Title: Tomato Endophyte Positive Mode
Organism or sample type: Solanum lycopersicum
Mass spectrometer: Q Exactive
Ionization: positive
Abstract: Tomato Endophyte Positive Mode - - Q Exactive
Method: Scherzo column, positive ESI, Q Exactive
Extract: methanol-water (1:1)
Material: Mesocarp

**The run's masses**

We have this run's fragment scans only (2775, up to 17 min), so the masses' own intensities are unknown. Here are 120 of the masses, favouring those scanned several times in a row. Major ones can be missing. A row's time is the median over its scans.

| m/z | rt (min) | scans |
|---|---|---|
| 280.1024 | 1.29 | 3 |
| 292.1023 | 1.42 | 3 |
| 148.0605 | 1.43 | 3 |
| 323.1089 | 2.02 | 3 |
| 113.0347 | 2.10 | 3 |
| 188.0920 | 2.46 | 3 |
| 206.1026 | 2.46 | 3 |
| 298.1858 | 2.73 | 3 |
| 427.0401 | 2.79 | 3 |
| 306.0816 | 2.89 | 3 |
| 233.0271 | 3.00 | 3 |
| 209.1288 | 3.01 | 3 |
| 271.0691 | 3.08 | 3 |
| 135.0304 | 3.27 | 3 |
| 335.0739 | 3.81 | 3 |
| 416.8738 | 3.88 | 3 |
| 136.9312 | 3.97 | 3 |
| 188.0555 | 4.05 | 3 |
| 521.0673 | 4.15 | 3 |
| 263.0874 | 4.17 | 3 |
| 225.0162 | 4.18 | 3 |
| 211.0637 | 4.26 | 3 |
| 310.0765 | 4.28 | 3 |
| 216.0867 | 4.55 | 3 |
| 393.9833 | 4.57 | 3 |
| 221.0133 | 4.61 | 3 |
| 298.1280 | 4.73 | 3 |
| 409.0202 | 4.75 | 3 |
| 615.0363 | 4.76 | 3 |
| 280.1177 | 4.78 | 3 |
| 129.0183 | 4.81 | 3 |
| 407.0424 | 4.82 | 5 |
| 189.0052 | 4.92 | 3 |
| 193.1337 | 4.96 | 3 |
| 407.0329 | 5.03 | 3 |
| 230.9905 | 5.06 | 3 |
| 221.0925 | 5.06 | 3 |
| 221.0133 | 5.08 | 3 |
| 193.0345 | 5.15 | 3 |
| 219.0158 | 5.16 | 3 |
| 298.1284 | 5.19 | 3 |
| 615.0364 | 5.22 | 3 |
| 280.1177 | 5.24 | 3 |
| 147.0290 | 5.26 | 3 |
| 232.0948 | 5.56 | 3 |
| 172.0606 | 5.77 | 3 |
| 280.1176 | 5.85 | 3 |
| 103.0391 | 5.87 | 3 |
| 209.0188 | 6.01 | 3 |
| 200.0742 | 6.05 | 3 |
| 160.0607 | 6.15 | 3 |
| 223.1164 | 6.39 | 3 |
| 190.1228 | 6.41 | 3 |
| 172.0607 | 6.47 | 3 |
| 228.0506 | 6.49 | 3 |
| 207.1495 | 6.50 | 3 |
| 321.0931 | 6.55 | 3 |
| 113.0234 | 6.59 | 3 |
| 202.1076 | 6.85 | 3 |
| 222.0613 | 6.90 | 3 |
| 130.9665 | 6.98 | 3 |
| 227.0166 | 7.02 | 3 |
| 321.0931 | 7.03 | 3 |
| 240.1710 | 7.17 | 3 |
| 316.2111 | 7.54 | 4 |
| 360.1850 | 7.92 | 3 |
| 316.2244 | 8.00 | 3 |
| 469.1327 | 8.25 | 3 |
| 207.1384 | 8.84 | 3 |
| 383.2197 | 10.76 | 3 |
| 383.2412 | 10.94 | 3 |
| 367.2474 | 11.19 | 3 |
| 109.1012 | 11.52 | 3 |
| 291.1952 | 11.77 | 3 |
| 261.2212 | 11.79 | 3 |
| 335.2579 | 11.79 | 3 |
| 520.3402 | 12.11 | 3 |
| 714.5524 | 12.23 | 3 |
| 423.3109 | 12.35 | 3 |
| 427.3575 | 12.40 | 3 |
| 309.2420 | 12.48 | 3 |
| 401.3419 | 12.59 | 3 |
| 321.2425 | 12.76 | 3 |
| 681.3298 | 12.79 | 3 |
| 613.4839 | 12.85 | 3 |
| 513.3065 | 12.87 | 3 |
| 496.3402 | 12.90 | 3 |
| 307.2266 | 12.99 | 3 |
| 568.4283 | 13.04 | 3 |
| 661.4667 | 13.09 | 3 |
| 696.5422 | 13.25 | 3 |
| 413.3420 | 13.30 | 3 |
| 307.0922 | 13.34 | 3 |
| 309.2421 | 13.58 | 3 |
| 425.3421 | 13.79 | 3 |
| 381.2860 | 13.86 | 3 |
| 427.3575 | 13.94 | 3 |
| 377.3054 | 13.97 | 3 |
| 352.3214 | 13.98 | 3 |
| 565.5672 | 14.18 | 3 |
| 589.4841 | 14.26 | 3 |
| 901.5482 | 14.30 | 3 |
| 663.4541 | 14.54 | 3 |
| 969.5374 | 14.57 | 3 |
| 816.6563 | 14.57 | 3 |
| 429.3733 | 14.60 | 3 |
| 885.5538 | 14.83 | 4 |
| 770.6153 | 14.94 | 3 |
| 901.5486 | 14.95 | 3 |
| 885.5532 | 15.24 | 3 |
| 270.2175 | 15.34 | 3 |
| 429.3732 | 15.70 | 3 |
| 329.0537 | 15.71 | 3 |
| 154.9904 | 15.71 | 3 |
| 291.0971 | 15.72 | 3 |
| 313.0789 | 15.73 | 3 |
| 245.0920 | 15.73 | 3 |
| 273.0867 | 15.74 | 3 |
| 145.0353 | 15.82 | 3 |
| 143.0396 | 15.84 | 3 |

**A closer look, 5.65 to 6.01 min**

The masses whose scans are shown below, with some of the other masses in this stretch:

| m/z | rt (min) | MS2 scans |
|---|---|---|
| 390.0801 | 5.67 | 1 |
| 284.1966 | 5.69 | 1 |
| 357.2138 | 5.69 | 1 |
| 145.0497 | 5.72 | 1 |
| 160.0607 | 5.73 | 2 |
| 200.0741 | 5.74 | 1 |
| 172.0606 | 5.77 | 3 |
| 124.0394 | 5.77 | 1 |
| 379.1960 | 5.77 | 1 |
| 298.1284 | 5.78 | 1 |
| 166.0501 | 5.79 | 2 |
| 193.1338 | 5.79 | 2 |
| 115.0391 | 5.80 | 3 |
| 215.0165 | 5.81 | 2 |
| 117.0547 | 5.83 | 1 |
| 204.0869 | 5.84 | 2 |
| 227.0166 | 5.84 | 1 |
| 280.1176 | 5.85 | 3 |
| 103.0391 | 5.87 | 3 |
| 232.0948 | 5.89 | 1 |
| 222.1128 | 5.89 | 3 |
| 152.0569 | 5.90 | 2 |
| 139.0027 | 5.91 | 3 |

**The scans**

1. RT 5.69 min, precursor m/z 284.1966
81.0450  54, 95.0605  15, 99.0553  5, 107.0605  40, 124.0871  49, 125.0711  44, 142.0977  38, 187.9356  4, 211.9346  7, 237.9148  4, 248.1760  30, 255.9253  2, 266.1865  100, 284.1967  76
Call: C14H26N3O3+; most likely C14H25N3O3 as [M+H]+. No structure assigned. (p = 1.00).
Assigned peaks:
81.0450: C4H5N2+
95.0605: C5H7N2+
99.0553: C4H7N2O+
107.0605: C6H7N2+
124.0871: C6H10N3+
125.0711: C6H9N2O+
142.0977: C6H12N3O+
248.1760: C14H22N3O+ (2 H2O lost)
266.1865: C14H24N3O2+ (H2O lost)
284.1967: C14H26N3O3+ precursor
Structure candidates for C14H25N3O3 [M+H]+, most likely first:
CCCCCC(O)CC(=O)NC(CO)Cc1cnc[nH]1 (in silico) 0.07
CCC(O)CCCCC(=O)NC(CO)Cc1cnc[nH]1 (in silico) 0.03
O=C(CCCCCCCO)NC(CO)Cc1cnc[nH]1 (in silico) 0.03
something else 0.87

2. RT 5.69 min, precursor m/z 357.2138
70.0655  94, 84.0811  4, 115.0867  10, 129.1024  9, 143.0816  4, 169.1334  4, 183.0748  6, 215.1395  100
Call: Tentatively CC(N)C(=O)NC(C)C(=O)N1CCCC1C(=O)NC(C(=O)O)C(C)C or a related isomer (C16H28N4O5, [M+H]+). (p = 0.68). Class: Polypeptides.
Assigned peaks:
70.0655: C4H8N+
84.0811: C5H10N+
115.0867: C5H11N2O+
129.1024: C6H13N2O+
169.1334: C9H17N2O+
215.1395: C10H19N2O3+

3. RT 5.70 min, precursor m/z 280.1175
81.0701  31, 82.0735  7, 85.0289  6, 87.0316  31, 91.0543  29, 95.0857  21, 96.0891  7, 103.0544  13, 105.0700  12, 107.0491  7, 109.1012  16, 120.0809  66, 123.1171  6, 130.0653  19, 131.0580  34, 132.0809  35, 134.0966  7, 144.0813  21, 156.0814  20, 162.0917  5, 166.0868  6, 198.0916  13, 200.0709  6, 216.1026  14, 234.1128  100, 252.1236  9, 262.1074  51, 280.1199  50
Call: The ion is C14H18NO5+. (p = 0.99).
Assigned peaks:
81.0701: C6H9+
85.0289: C4H5O2+
91.0543: C7H7+
95.0857: C7H11+
103.0544: C8H7+
105.0700: C8H9+
107.0491: C7H7O+
109.1012: C8H13+
120.0809: C8H10N+
123.1171: C9H15+
130.0653: C9H8N+
132.0809: C9H10N+
134.0966: C9H12N+
144.0813: C10H10N+
156.0814: C11H10N+
162.0917: C10H12NO+
166.0868: C9H12NO2+
198.0916: C13H12NO+
200.0709: C12H10NO2+
216.1026: C13H14NO2+ (CH2O2 + H2O lost)
234.1128: C13H16NO3+ (CH2O2 lost)
252.1236: C13H18NO4+ (CO lost)
262.1074: C14H16NO4+ (H2O lost)
280.1199: C14H18NO5+ precursor
Structure candidates for C14H19NO6 [M+H-H2O]+, most likely first:
O=C(O)C(Cc1ccccc1)NCC(=O)C(O)C(O)CO 0.27
O=C(O)C(Cc1ccccc1)NCC1(O)OCC(O)C1O 0.11
something else 0.62

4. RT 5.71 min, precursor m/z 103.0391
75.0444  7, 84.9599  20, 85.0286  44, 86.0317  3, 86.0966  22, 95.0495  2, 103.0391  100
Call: Losses from the precursor: H2O to 85.0286, CO to 75.0444. Fragments with one fitting formula: 85.0286 C4H5O2+, 75.0444 C3H7O2+. No formula scored well. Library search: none.

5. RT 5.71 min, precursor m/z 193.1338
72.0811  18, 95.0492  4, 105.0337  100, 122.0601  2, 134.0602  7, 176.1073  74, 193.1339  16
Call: Tentatively Aminobutyl benzamide, NCCCCNC(=O)c1ccccc1 (C11H16N2O, [M+H]+). (p = 0.68). Class: Benzene and substituted derivatives.
Assigned peaks:
72.0811: C4H10N+
105.0337: C7H5O+ (C4H12N2 lost)
134.0602: C8H8NO+ (C3H9N lost)
176.1073: C11H14NO+ (NH3 lost)
193.1339: C11H17N2O+ precursor
Structure candidates for C11H16N2O [M+H]+, most likely first:
Aminobutyl benzamide, NCCCCNC(=O)c1ccccc1 0.68
something else 0.32

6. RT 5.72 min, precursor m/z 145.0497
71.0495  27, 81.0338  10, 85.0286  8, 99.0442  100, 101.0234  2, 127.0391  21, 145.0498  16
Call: The ion is C6H9O4+. (p = 1.00).
Assigned peaks:
71.0495: C4H7O+ (C2H2O3 lost)
81.0338: C5H5O+ (CH2O2 + H2O lost)
85.0286: C4H5O2+ (C2H4O2 lost)
99.0442: C5H7O2+ (CH2O2 lost)
127.0391: C6H7O3+ (H2O lost)
145.0498: C6H9O4+ precursor

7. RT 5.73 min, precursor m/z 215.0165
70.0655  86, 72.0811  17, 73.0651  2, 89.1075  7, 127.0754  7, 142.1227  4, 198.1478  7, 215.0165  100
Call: Tentative formulas, best first: C4H11N2O4S2+, score 0.34. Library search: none.

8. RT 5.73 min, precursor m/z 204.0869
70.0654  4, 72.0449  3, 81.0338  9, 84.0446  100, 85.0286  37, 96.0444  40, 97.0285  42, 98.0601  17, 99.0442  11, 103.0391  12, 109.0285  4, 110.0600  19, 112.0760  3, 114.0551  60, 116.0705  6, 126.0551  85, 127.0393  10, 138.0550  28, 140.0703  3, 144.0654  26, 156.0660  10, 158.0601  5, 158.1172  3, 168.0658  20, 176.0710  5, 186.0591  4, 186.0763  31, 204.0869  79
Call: The ion is C8H14NO5+. (p = 1.00).
Assigned peaks:
70.0654: C4H8N+
81.0338: C5H5O+
84.0446: C4H6NO+
85.0286: C4H5O2+
96.0444: C5H6NO+
97.0285: C5H5O2+
98.0601: C5H8NO+
99.0442: C5H7O2+
103.0391: C4H7O3+
110.0600: C6H8NO+ (C2H6O4 lost)
114.0551: C5H8NO2+ (C3H6O3 lost)
116.0705: C5H10NO2+ (C3H4O3 lost)
126.0551: C6H8NO2+ (C2H6O3 lost)
127.0393: C6H7O3+ (C2H7NO2 lost)
138.0550: C7H8NO2+
144.0654: C6H10NO3+ (C2H4O2 lost)
156.0660: C7H10NO3+ (CH4O2 lost)
168.0658: C8H10NO3+ (2 H2O lost)
186.0763: C8H12NO4+ (H2O lost)
204.0869: C8H14NO5+ precursor

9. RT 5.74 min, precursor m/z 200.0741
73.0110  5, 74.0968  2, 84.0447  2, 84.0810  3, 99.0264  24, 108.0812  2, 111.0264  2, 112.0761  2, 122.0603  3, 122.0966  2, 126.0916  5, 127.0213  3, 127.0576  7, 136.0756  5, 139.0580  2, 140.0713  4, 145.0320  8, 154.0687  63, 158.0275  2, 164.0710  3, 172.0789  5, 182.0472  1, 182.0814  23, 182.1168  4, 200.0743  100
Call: The ion is C9H14NO2S+. (p = 0.99).
Assigned peaks:
73.0110: C3H5S+
84.0810: C5H10N+
99.0264: C5H7S+
122.0603: C7H8NO+ (C2H6OS lost)
126.0916: C7H12NO+ (C2H2OS lost)
127.0213: C6H7OS+ (C3H7NO lost)
127.0576: C7H11S+ (C2H3NO2 lost)
136.0756: C8H10NO+ (CH4OS lost)
140.0713: C7H10NO2+ (C2H4S lost)
145.0320: C6H9O2S+ (C3H5N lost)
154.0687: C8H12NS+ (CH2O2 lost)
164.0710: C9H10NO2+
172.0789: C8H14NOS+ (CO lost)
200.0743: C9H14NO2S+ precursor

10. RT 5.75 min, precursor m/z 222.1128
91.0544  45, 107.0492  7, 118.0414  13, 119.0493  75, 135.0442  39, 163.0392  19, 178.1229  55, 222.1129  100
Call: The ion is C12H16NO3+. (p = 1.00).
Assigned peaks:
91.0544: C7H7+
107.0492: C7H7O+
118.0414: C8H6O+•
119.0493: C8H7O+
135.0442: C8H7O2+ (C4H9NO lost)
163.0392: C9H7O3+ (C3H9N lost)
178.1229: C11H16NO+ (CO2 lost)
222.1129: C12H16NO3+ precursor

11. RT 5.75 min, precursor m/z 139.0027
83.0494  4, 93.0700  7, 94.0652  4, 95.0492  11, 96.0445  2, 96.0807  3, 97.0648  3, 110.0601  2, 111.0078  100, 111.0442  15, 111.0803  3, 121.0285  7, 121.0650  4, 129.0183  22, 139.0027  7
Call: The ion is C6H3O4+. (p = 0.98).
Assigned peaks:
111.0078: C5H3O3+ (CO lost)
139.0027: C6H3O4+ precursor

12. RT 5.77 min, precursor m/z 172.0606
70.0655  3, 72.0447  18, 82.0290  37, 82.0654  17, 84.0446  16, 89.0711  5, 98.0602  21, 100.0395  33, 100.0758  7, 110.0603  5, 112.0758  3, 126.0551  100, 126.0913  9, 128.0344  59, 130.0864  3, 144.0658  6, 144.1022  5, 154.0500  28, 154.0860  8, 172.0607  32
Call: C7H10NO4+; most likely C7H9NO4 as [M+H]+. No structure assigned. (p = 0.87).
Assigned peaks:
72.0447: C3H6NO+
82.0290: C4H4NO+ (C3H6O3 lost)
82.0654: C5H8N+ (C2H2O4 lost)
84.0446: C4H6NO+ (C3H4O3 lost)
98.0602: C5H8NO+ (C2H2O3 lost)
100.0395: C4H6NO2+ (C3H4O2 lost)
100.0758: C5H10NO+ (C2O3 lost)
110.0603: C6H8NO+ (CH2O3 lost)
126.0551: C6H8NO2+ (CH2O2 lost)
128.0344: C5H6NO3+ (C2H4O lost)
144.0658: C6H10NO3+ (CO lost)
154.0500: C7H8NO3+ (H2O lost)
172.0607: C7H10NO4+ precursor

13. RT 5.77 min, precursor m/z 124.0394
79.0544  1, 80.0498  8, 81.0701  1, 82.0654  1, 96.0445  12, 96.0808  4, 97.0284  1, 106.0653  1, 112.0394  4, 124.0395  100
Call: C6H6NO2+; most likely C6H5NO2 as [M+H]+. No structure assigned. (p = 0.77).
Assigned peaks:
80.0498: C5H6N+ (CO2 lost)
96.0445: C5H6NO+ (CO lost)
97.0284: C5H5O2+ (HCN lost)
124.0395: C6H6NO2+ precursor

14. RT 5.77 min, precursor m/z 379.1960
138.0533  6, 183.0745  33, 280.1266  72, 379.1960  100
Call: Appears at about the same time as scan 2, and together they fit one molecule, C16H28N4O5, as [M+H]+ there and [M+Na]+ here. That would make the ion C16H28N4NaO5+.
Assigned peaks:
138.0533: C5H9NNaO2+
183.0745: C6H12N2NaO3+
280.1266: C11H19N3NaO4+ (C5H9NO lost)
379.1960: C16H28N4NaO5+ precursor

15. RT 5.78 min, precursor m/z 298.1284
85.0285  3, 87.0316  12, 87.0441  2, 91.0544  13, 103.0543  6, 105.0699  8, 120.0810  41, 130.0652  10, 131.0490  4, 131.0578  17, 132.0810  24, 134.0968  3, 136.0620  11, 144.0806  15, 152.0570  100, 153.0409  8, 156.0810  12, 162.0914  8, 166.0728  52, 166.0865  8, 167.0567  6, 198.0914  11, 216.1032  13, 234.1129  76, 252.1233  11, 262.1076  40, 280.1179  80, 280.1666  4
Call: C14H20NO6+; most likely C14H19NO6 as [M+H]+. No structure assigned. (p = 0.96).
Assigned peaks:
91.0544: C7H7+
103.0543: C8H7+
105.0699: C8H9+
120.0810: C8H10N+
130.0652: C9H8N+
131.0490: C9H7O+
132.0810: C9H10N+
144.0806: C10H10N+
156.0810: C11H10N+
162.0914: C10H12NO+
166.0865: C9H12NO2+
198.0914: C13H12NO+
216.1032: C13H14NO2+
234.1129: C13H16NO3+ (CH2O2 + H2O lost)
252.1233: C13H18NO4+ (CH2O2 lost)
262.1076: C14H16NO4+ (2 H2O lost)
280.1179: C14H18NO5+ (H2O lost)

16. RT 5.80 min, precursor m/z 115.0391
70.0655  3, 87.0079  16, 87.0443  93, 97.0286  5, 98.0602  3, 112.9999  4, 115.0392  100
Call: The ion is C5H7O3+. (p = 1.00).
Assigned peaks:
87.0079: C3H3O3+ (C2H4 lost)
87.0443: C4H7O2+ (CO lost)
97.0286: C5H5O2+ (H2O lost)
115.0392: C5H7O3+ precursor

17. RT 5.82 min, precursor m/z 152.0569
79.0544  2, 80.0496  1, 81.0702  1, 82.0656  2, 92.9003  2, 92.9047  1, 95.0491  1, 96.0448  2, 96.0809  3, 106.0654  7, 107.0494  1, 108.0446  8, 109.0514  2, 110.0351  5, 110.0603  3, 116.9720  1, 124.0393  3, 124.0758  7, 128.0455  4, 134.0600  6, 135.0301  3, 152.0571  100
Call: The ion is C5H6N5O+.

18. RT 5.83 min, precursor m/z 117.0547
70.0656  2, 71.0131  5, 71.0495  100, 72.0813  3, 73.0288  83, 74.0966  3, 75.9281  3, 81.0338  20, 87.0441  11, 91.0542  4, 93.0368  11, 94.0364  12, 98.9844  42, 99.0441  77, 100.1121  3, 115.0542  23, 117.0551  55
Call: C5H9O3+; most likely C5H8O3 as [M+H]+. No structure assigned. (p = 0.73).
Assigned peaks:
71.0131: C3H3O2+ (C2H6O lost)
71.0495: C4H7O+ (CH2O2 lost)
73.0288: C3H5O2+ (C2H4O lost)
81.0338: C5H5O+ (2 H2O lost)
87.0441: C4H7O2+ (CH2O lost)
99.0441: C5H7O2+ (H2O lost)
117.0551: C5H9O3+ precursor

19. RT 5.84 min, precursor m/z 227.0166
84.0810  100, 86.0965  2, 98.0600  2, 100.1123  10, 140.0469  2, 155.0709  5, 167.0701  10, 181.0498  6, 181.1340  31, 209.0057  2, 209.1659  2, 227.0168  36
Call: No formula scored well. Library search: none.

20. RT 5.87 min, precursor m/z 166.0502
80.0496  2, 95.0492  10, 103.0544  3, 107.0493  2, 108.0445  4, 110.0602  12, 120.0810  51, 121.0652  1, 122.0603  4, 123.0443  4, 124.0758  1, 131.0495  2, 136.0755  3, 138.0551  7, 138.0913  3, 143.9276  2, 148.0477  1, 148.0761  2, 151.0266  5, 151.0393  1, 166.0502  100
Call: C8H8NO3+; most likely C8H7NO3 as [M+H]+. No structure assigned.

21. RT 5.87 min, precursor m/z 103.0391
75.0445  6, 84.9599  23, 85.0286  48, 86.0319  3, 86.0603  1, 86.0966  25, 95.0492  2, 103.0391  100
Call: Losses from the precursor: H2O to 85.0286, CO to 75.0445. Fragments with one fitting formula: 85.0286 C4H5O2+, 75.0445 C3H7O2+. No formula scored well. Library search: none.

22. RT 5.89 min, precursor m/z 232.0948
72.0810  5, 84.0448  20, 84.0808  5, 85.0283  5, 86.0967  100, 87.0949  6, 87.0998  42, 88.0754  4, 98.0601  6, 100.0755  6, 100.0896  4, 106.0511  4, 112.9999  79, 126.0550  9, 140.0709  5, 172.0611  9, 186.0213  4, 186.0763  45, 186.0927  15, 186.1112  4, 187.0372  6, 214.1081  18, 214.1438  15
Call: Ion formula probably C11H15NNaO3+. This ion alone may not settle the call. (p = 0.84).
Assigned peaks:
72.0810: C4H10N+
84.0448: C4H6NO+
84.0808: C5H10N+
85.0283: C4H5O2+
86.0967: C5H12N+
88.0754: C4H10NO+
98.0601: C5H8NO+
100.0755: C5H10NO+
126.0550: C6H8NO2+
140.0709: C7H10NO2+ (C4H5NaO lost)
187.0372: C9H8NaO3+ (C2H7N lost)

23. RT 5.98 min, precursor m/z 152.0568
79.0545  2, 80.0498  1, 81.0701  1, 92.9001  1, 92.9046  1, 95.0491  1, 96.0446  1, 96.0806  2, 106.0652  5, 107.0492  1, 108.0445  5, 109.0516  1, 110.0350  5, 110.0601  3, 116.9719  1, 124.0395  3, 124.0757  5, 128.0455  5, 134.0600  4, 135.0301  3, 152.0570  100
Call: The ion is C5H6N5O+.

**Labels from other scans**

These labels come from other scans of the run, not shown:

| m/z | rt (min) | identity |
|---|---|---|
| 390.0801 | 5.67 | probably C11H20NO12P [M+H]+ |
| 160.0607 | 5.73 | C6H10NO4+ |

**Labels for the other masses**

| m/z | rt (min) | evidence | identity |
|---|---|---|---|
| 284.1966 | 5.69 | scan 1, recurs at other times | probably C14H25N3O3 [M+H]+ (perhaps background, or a peak's tail) |
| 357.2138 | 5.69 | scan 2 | tentatively CC(N)C(=O)NC(C)C(=O)N1CCCC1C(=O)NC(C(=O)O)C(C)C or an isomer, C16H28N4O5 [M+H]+ |
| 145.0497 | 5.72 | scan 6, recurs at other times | C6H9O4+ (perhaps background, or a peak's tail) |
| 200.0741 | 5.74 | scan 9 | C9H14NO2S+ |
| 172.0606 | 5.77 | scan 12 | probably C7H9NO4 [M+H]+ |
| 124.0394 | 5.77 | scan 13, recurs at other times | probably C6H5NO2 [M+H]+ (perhaps background, or a peak's tail) |
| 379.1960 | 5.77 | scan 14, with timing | probably [M+Na]+ of the molecule that gives 357.2138 (C16H28N4O5) |
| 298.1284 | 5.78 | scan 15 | probably C14H19NO6 [M+H]+ |
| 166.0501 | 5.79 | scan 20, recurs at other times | probably C8H7NO3 [M+H]+ (perhaps background, or a peak's tail) |
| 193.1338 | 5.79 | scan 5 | tentatively Aminobutyl benzamide, C11H16N2O [M+H]+ |
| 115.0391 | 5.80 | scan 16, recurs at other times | C5H7O3+ (perhaps background, or a peak's tail) |
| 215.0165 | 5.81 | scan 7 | unlabelled |
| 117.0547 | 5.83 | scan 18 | probably C5H8O3 [M+H]+ |
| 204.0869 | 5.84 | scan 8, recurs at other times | C8H14NO5+ (perhaps background, or a peak's tail) |
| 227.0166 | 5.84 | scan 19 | unlabelled |
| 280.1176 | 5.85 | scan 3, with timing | probably [M+H-H2O]+ of the molecule that gives 298.1284 (C14H19NO6) |
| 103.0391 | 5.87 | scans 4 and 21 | unlabelled |
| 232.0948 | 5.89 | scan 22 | tentatively C11H15NNaO3+ |
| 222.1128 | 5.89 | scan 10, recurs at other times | C12H16NO3+ (perhaps background, or a peak's tail) |
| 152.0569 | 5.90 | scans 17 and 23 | probably C5H6N5O+ |
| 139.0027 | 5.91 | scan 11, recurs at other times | C6H3O4+ (perhaps background, or a peak's tail) |

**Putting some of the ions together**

- At 5.69 min, 2 masses probably come from one molecule, tentatively CC(N)C(=O)NC(C)C(=O)N1CCCC1C(=O)NC(C(=O)O)C(C)C or an isomer (C16H28N4O5): 357.2138 [M+H]+ and 379.1960 [M+Na]+.
- At 5.78 min, 2 masses probably come from one molecule, C14H19NO6: 298.1284 [M+H]+ and 280.1176 [M+H-H2O]+.